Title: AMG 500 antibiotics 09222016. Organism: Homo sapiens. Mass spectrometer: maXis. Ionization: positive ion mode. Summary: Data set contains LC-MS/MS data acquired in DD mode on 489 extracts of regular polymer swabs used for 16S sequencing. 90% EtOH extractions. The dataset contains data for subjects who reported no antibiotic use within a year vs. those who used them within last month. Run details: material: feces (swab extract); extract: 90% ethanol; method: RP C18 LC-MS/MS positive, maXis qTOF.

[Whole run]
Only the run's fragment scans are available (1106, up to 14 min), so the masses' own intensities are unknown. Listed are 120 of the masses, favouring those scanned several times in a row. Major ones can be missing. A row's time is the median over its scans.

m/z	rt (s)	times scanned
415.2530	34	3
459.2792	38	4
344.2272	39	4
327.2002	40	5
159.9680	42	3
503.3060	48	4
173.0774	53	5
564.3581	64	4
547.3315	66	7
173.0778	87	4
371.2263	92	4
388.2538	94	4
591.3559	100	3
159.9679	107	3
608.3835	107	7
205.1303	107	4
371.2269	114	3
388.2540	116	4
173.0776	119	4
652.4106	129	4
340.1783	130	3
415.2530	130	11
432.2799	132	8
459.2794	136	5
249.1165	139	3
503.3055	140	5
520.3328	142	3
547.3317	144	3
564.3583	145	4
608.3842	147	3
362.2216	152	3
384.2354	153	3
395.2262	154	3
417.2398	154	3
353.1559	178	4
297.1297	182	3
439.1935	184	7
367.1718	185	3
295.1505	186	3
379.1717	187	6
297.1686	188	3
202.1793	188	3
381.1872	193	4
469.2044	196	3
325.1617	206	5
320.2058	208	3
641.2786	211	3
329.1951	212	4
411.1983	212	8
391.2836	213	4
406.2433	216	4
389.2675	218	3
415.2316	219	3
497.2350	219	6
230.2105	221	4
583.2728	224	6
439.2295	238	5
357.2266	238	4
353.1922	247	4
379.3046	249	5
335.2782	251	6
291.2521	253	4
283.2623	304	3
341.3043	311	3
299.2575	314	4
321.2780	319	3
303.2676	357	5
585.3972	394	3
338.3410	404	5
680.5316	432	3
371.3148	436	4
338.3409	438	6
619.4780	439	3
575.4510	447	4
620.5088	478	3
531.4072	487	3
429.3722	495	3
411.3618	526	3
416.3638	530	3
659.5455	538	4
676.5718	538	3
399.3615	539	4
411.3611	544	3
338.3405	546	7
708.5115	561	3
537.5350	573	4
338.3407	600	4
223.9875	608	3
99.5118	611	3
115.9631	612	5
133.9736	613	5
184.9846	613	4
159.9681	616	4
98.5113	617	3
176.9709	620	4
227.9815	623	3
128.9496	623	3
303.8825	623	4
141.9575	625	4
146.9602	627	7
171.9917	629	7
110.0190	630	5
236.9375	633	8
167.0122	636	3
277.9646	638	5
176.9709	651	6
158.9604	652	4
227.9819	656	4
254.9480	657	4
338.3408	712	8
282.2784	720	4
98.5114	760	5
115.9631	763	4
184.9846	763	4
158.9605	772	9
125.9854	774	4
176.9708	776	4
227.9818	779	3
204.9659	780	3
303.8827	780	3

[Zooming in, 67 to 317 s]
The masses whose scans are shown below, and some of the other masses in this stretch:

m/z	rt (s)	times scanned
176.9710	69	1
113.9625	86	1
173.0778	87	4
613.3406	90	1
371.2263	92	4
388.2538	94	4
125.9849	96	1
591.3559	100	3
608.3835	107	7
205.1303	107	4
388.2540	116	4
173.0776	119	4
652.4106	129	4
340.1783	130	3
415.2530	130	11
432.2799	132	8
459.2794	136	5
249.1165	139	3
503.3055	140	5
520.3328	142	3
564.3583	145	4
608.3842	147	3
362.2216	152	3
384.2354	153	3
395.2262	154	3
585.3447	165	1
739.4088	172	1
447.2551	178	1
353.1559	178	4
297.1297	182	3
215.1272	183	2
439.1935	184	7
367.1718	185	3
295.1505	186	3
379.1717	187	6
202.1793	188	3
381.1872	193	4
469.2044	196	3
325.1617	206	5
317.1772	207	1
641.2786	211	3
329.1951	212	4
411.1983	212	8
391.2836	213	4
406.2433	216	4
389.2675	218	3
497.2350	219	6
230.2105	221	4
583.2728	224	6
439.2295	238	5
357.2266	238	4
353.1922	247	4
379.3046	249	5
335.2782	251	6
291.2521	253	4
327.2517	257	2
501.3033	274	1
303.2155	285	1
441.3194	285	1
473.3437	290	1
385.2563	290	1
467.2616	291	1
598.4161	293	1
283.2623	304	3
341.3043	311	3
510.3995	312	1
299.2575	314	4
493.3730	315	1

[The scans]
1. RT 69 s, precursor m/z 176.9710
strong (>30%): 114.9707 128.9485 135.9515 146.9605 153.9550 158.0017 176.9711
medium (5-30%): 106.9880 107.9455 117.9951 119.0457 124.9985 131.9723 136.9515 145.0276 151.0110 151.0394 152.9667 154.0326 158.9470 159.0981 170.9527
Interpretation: Best ion formula, uncertain: CH7O6P2+. Much of the strong signal is not assigned to this ion.

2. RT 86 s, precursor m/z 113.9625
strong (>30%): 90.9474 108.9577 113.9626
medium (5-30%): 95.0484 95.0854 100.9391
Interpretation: Probably not a sample metabolite as such: iron adduct ion, FeC2H4NO+. This scan alone may not settle the call. Estimated probability 0.88.

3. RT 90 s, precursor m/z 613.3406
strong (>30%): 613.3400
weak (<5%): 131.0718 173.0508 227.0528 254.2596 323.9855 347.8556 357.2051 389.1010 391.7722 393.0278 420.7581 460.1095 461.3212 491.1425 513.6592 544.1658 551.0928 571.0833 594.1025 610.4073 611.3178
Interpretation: Composition C26H54NaO14+; not identified further. Another ion of the same compound would help confirm this.

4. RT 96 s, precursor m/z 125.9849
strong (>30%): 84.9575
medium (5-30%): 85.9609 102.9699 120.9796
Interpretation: Probably not a sample metabolite as such: calcium adduct ion, CaC3H4NO2+. Estimated probability 0.65.

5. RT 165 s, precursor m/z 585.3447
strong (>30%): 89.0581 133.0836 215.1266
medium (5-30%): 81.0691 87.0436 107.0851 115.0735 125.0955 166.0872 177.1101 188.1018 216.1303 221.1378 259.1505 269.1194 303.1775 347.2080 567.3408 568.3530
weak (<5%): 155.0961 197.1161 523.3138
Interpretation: Likely formula C27H52O13 ([M+H]+, ion C27H53O13+). This scan alone may not settle the call. Estimated probability 0.74.
Fragment ions: 81.0691: C6H9+; 87.0436: C4H7O2+; 89.0581: C4H9O2+; 107.0851: C8H11+; 115.0735: C6H11O2+; 125.0955: C8H13O+; 177.1101: C8H17O4+; 197.1161: C11H17O3+; 215.1266: C11H19O4+; 221.1378: C10H21O5+; 259.1505: C13H23O5+; 269.1194: C10H21O8+; 303.1775: C15H27O6+
Possible structures for C27H52O13 [M+H]+ (probability): O=C(O)CCCCCCCC(=O)OCCOCCOCCOCCOCCOCCOCCOCCOCCO (in silico) (0.07); O=C(CCCCCCCC(=O)OCCOCCOCCOCCOCCO)OCCOCCOCCOCCO (in silico) (0.06); not listed (0.87)

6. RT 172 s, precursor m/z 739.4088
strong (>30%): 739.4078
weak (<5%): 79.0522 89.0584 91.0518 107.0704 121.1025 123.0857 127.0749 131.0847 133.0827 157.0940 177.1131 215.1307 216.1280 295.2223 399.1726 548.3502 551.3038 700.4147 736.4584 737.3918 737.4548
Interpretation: Composition C33H64NaO16+; not identified further. Another ion of the same compound would help confirm this.

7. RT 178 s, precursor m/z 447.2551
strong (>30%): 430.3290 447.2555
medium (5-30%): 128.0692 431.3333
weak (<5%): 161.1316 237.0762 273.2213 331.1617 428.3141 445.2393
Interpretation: Best ion formula, uncertain: C20H40NaO9+. Another ion of the same compound would help confirm this.

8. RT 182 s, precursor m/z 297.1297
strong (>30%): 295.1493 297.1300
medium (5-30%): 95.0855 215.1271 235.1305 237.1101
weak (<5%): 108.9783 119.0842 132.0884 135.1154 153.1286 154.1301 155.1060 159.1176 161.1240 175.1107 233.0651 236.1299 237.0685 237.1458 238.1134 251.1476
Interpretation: Composition C13H22NaO6+; not identified further. This scan alone may not settle the call.

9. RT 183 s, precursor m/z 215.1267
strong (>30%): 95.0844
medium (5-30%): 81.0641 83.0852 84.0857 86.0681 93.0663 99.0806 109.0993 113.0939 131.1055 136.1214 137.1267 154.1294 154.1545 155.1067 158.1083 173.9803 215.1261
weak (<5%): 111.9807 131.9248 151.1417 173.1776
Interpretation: Likely formula C11H18O4 ([M+H]+, ion C11H19O4+). This scan alone may not settle the call. Estimated probability 0.79.
Fragment ions: 83.0852: C6H11+; 95.0844: C7H11+; 99.0806: C6H11O+; 109.0993: C8H13+; 131.1055: C7H15O2+; 215.1261: C11H19O4+ (precursor)
Possible structures for C11H18O4 [M+H]+ (probability): [2-(acetyloxymethyl)cyclopentyl]methyl acetate, CC(=O)OCC1CCCC1COC(C)=O (0.08); [1-(acetyloxymethyl)cyclopentyl]methyl acetate, CC(=O)OCC1(COC(C)=O)CCCC1 (0.05); [(1R,2R)-2-acetyloxycycloheptyl] acetate, CC(=O)OC1CCCCCC1OC(C)=O (0.03); not listed (0.84)

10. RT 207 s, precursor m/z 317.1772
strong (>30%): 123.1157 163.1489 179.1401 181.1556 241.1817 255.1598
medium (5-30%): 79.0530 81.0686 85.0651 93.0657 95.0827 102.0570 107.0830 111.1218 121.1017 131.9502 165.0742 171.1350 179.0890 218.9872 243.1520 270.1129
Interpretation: Low-mass fragments fit 123.1157 C9H15+, 85.0651 C5H9O+, 81.0686 C6H9+, 79.0530 C6H7+.

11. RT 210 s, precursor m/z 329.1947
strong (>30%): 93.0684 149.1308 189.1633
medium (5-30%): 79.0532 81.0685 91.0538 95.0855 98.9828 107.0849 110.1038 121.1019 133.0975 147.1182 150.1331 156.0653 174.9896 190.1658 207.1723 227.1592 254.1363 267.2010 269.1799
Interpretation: Likely formula C17H28O6 ([M+H]+, ion C17H29O6+). Estimated probability 0.83. Class: Carboxylic acids and derivatives.
Fragment ions: 79.0532: C6H7+; 81.0685: C6H9+; 91.0538: C7H7+; 93.0684: C7H9+; 95.0855: C7H11+; 107.0849: C8H11+; 149.1308: C11H17+; 189.1633: C14H21+; 207.1723: C14H23O+

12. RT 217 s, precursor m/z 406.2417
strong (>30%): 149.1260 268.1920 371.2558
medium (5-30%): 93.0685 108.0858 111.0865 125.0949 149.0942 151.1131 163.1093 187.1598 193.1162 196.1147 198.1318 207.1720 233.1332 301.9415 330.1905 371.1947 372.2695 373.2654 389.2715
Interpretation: Best ion formula, uncertain: C19H36NO8+. This scan alone may not settle the call. Much of the strong signal is not assigned to this ion.

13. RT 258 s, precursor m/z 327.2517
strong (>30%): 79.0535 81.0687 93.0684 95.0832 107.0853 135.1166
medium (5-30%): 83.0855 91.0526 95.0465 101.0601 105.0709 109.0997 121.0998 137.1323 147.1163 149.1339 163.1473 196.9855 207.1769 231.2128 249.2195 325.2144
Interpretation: Likely formula C19H34O4 ([M+H]+, ion C19H35O4+). Estimated probability 0.78. Class: Fatty Acyls.
Fragment ions: 79.0535: C6H7+; 81.0687: C6H9+; 83.0855: C6H11+; 91.0526: C7H7+; 93.0684: C7H9+; 107.0853: C8H11+; 109.0997: C8H13+; 121.0998: C9H13+; 135.1166: C10H15+; 137.1323: C10H17+; 147.1163: C11H15+; 163.1473: C12H19+; 249.2195: C17H29O+

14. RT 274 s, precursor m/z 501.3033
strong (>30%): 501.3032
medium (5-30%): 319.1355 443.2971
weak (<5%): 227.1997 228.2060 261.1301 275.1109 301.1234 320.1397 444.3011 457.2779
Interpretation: Candidate ion formulas, none certain: C24H46NaO9+ 0.30.

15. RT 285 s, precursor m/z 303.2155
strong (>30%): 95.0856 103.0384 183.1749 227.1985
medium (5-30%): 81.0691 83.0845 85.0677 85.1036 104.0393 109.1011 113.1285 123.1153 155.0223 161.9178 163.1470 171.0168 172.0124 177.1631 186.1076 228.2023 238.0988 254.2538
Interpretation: Composition C16H31O5+; not identified further. This scan alone may not settle the call. Estimated probability 0.91.
Fragment ions: 81.0691: C6H9+; 83.0845: C6H11+; 95.0856: C7H11+; 103.0384: C4H7O3+; 109.1011: C8H13+; 123.1153: C9H15+; 163.1470: C12H19+; 177.1631: C13H21+; 227.1985: C14H27O2+

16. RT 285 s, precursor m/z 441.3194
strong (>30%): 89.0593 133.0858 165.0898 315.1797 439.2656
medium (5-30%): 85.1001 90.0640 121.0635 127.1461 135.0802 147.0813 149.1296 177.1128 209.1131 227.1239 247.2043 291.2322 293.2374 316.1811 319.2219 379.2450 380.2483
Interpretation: Best ion formula, uncertain: C25H45O6+. Estimated probability 0.82.
Fragment ions: 85.1001: C6H13+; 121.0635: C8H9O+; 127.1461: C9H19+; 135.0802: C9H11O+; 165.0898: C10H13O2+; 247.2043: C17H27O+; 315.1797: C16H27O6+; 379.2450: C22H35O5+

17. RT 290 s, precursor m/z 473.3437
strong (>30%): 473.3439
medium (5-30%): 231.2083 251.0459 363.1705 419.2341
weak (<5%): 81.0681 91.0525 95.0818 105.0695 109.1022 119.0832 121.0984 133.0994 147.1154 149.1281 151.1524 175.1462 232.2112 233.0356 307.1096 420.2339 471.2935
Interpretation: Best ion formula, uncertain: C24H50NaO7+. Another ion of the same compound would help confirm this.

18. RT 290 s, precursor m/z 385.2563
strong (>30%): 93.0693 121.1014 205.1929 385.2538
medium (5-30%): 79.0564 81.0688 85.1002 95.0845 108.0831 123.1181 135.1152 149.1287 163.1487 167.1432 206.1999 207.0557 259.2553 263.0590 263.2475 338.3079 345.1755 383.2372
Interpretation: Best ion formula, uncertain: C21H37O6+. This scan alone may not settle the call. Estimated probability 0.88.
Fragment ions: 81.0688: C6H9+; 85.1002: C6H13+; 93.0693: C7H9+; 95.0845: C7H11+; 135.1152: C10H15+; 205.1929: C15H25+; 385.2538: C21H37O6+ (precursor)

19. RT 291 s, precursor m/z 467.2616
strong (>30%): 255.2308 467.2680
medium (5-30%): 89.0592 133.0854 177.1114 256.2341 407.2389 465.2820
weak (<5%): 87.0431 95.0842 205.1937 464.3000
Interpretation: Likely formula C23H40O8 ([M+Na]+, ion C23H40NaO8+). This scan alone may not settle the call. Estimated probability 0.77.
Fragment ions: 89.0592: C4H9O2+; 133.0854: C6H13O3+; 177.1114: C8H17O4+; 255.2308: C16H31O2+

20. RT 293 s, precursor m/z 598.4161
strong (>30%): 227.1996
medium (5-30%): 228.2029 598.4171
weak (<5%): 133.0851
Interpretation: Tentatively CCCCCCCCCCCC(=O)OCCOCCOCCOCCOCCOCCOCCOCCC(=O)O or a related isomer (C29H56O11, [M+NH4]+). Estimated probability 0.52.
Fragment ions: 227.1996: C14H27O2+; 598.4171: C29H60NO11+ (precursor)
Possible structures for C29H56O11 [M+NH4]+ (probability): CCCCCCCCCCCC(=O)OCCOCCOCCOCCOCCOCCOCCOCCC(=O)O (0.34); CCCCCCCCCCCC(=O)OCCOCCOCCOCCOCCOCCOCCOCC(=O)OC (0.11); not listed (0.55)

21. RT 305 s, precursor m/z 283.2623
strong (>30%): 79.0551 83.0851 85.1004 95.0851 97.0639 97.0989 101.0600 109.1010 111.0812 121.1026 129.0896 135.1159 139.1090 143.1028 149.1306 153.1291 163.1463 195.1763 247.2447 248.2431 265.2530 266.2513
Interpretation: Composition C18H35O2+; not identified further. This scan alone may not settle the call.

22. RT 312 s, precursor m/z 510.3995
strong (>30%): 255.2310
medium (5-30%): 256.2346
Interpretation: Tentatively CCCCCCCCCCCCCC(=O)OCCOCCOCCOCCOCCOCCO or a related isomer (C26H52O8, [M+NH4]+). Estimated probability 0.60. Class: Fatty Acyls.
Fragment ions: 255.2310: C16H31O2+

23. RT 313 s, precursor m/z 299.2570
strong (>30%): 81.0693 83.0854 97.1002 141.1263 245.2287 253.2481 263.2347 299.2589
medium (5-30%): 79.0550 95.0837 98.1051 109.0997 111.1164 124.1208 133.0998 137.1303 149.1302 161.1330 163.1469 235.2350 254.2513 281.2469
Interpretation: Neutral losses: 2 H2O to 263.2347, CH2O2 to 253.2481. Low-mass fragments fit 111.1164 C8H15+, 109.0997 C8H13+, 97.1002 C7H13+, 83.0854 C6H11+, 81.0693 C6H9+.

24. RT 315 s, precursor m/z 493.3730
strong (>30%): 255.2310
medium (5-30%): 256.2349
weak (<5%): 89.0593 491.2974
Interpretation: Appears at about the same time as scan 22, and together they fit one molecule, C26H52O8, as [M+NH4]+ there and [M+H]+ here. Tentatively CCCCCCCCCCCCCC(=O)OCCOCCOCCOCCOCCOCCO or a related isomer (C26H52O8, [M+H]+). Estimated probability 0.68. Class: Fatty Acyls.
Fragment ions: 255.2310: C16H31O2+

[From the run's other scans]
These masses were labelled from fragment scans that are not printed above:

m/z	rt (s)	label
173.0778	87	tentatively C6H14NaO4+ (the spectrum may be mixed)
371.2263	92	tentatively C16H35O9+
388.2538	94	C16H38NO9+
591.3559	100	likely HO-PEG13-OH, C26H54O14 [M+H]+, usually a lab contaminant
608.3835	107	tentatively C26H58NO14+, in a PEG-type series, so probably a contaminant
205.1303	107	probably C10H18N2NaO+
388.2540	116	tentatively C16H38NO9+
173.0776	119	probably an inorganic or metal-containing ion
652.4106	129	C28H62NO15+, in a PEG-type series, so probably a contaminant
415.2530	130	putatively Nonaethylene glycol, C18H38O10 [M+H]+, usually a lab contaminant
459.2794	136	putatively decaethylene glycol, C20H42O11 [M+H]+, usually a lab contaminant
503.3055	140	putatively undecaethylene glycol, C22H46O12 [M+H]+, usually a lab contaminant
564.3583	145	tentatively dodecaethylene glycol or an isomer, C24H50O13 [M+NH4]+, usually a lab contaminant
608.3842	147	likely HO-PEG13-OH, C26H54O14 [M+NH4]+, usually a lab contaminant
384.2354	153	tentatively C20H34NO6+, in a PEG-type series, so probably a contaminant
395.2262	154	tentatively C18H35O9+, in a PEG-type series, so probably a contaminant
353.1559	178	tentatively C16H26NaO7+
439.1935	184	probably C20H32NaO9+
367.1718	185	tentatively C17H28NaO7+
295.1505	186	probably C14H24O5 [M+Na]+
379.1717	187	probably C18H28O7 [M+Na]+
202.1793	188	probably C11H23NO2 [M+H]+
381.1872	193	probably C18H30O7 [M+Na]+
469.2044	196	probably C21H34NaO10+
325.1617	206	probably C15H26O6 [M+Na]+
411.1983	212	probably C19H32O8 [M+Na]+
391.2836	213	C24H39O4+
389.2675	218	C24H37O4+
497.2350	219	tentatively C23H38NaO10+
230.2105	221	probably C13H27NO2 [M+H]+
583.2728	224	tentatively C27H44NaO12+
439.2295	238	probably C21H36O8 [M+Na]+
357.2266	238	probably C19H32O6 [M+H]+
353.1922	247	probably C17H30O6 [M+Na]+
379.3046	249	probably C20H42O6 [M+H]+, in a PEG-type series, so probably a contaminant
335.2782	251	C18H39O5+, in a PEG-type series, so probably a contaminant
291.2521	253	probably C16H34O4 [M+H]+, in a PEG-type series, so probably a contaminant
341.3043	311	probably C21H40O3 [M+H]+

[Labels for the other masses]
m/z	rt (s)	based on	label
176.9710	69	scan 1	tentatively CH7O6P2+ (the spectrum may be mixed)
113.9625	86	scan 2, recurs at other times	probably an iron adduct ion (perhaps background, or a peak's tail)
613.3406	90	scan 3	probably C26H54NaO14+
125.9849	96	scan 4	probably a calcium adduct ion
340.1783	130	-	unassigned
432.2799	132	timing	probably [M+NH4]+ of the molecule that gives 415.2530 (putatively Nonaethylene glycol), usually a lab contaminant
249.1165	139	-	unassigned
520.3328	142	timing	probably [M+NH4]+ of the molecule that gives 503.3055 (putatively undecaethylene glycol), usually a lab contaminant
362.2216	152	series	probably a PEG-type polymer or detergent, one of a series 44.026 Da apart in neutral mass
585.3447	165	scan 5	probably C27H52O13 [M+H]+
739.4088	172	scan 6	probably C33H64NaO16+
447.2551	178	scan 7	tentatively C20H40NaO9+
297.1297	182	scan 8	probably C13H22NaO6+
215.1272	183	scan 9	probably C11H18O4 [M+H]+
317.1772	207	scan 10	unassigned
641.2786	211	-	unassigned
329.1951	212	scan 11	probably C17H28O6 [M+H]+
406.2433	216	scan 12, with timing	probably [M+NH4]+ of the molecule that gives 411.1983 (C19H32O8)
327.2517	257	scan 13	probably C19H34O4 [M+H]+
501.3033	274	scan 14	unassigned
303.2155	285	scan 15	probably C16H31O5+
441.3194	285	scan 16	tentatively C25H45O6+
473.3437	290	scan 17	tentatively C24H50NaO7+
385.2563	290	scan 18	tentatively C21H37O6+
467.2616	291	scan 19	probably C23H40O8 [M+Na]+
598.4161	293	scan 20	tentatively CCCCCCCCCCCC(=O)OCCOCCOCCOCCOCCOCCOCCOCCC(=O)O or an isomer, C29H56O11 [M+NH4]+, usually a lab contaminant
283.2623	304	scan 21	probably C18H35O2+
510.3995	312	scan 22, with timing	probably [M+NH4]+ of the molecule that gives 493.3730 (tentatively CCCCCCCCCCCCCC(=O)OCCOCCOCCOCCOCCOCCO or an isomer), usually a lab contaminant
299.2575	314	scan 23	unassigned
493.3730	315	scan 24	tentatively CCCCCCCCCCCCCC(=O)OCCOCCOCCOCCOCCOCCO or an isomer, C26H52O8 [M+H]+, usually a lab contaminant

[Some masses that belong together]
- At 130 s, 2 masses probably come from one molecule, putatively Nonaethylene glycol (C18H38O10), usually a lab contaminant: 415.2530 [M+H]+ and 432.2799 [M+NH4]+.
- At 140 s, 2 masses probably come from one molecule, putatively undecaethylene glycol (C22H46O12), usually a lab contaminant: 503.3055 [M+H]+ and 520.3328 [M+NH4]+.
- At 212 s, 2 masses probably come from one molecule, C19H32O8: 411.1983 [M+Na]+ and 406.2433 [M+NH4]+.
- At 315 s, 2 masses probably come from one molecule, tentatively CCCCCCCCCCCCCC(=O)OCCOCCOCCOCCOCCOCCO or an isomer (C26H52O8), usually a lab contaminant: 493.3730 [M+H]+ and 510.3995 [M+NH4]+.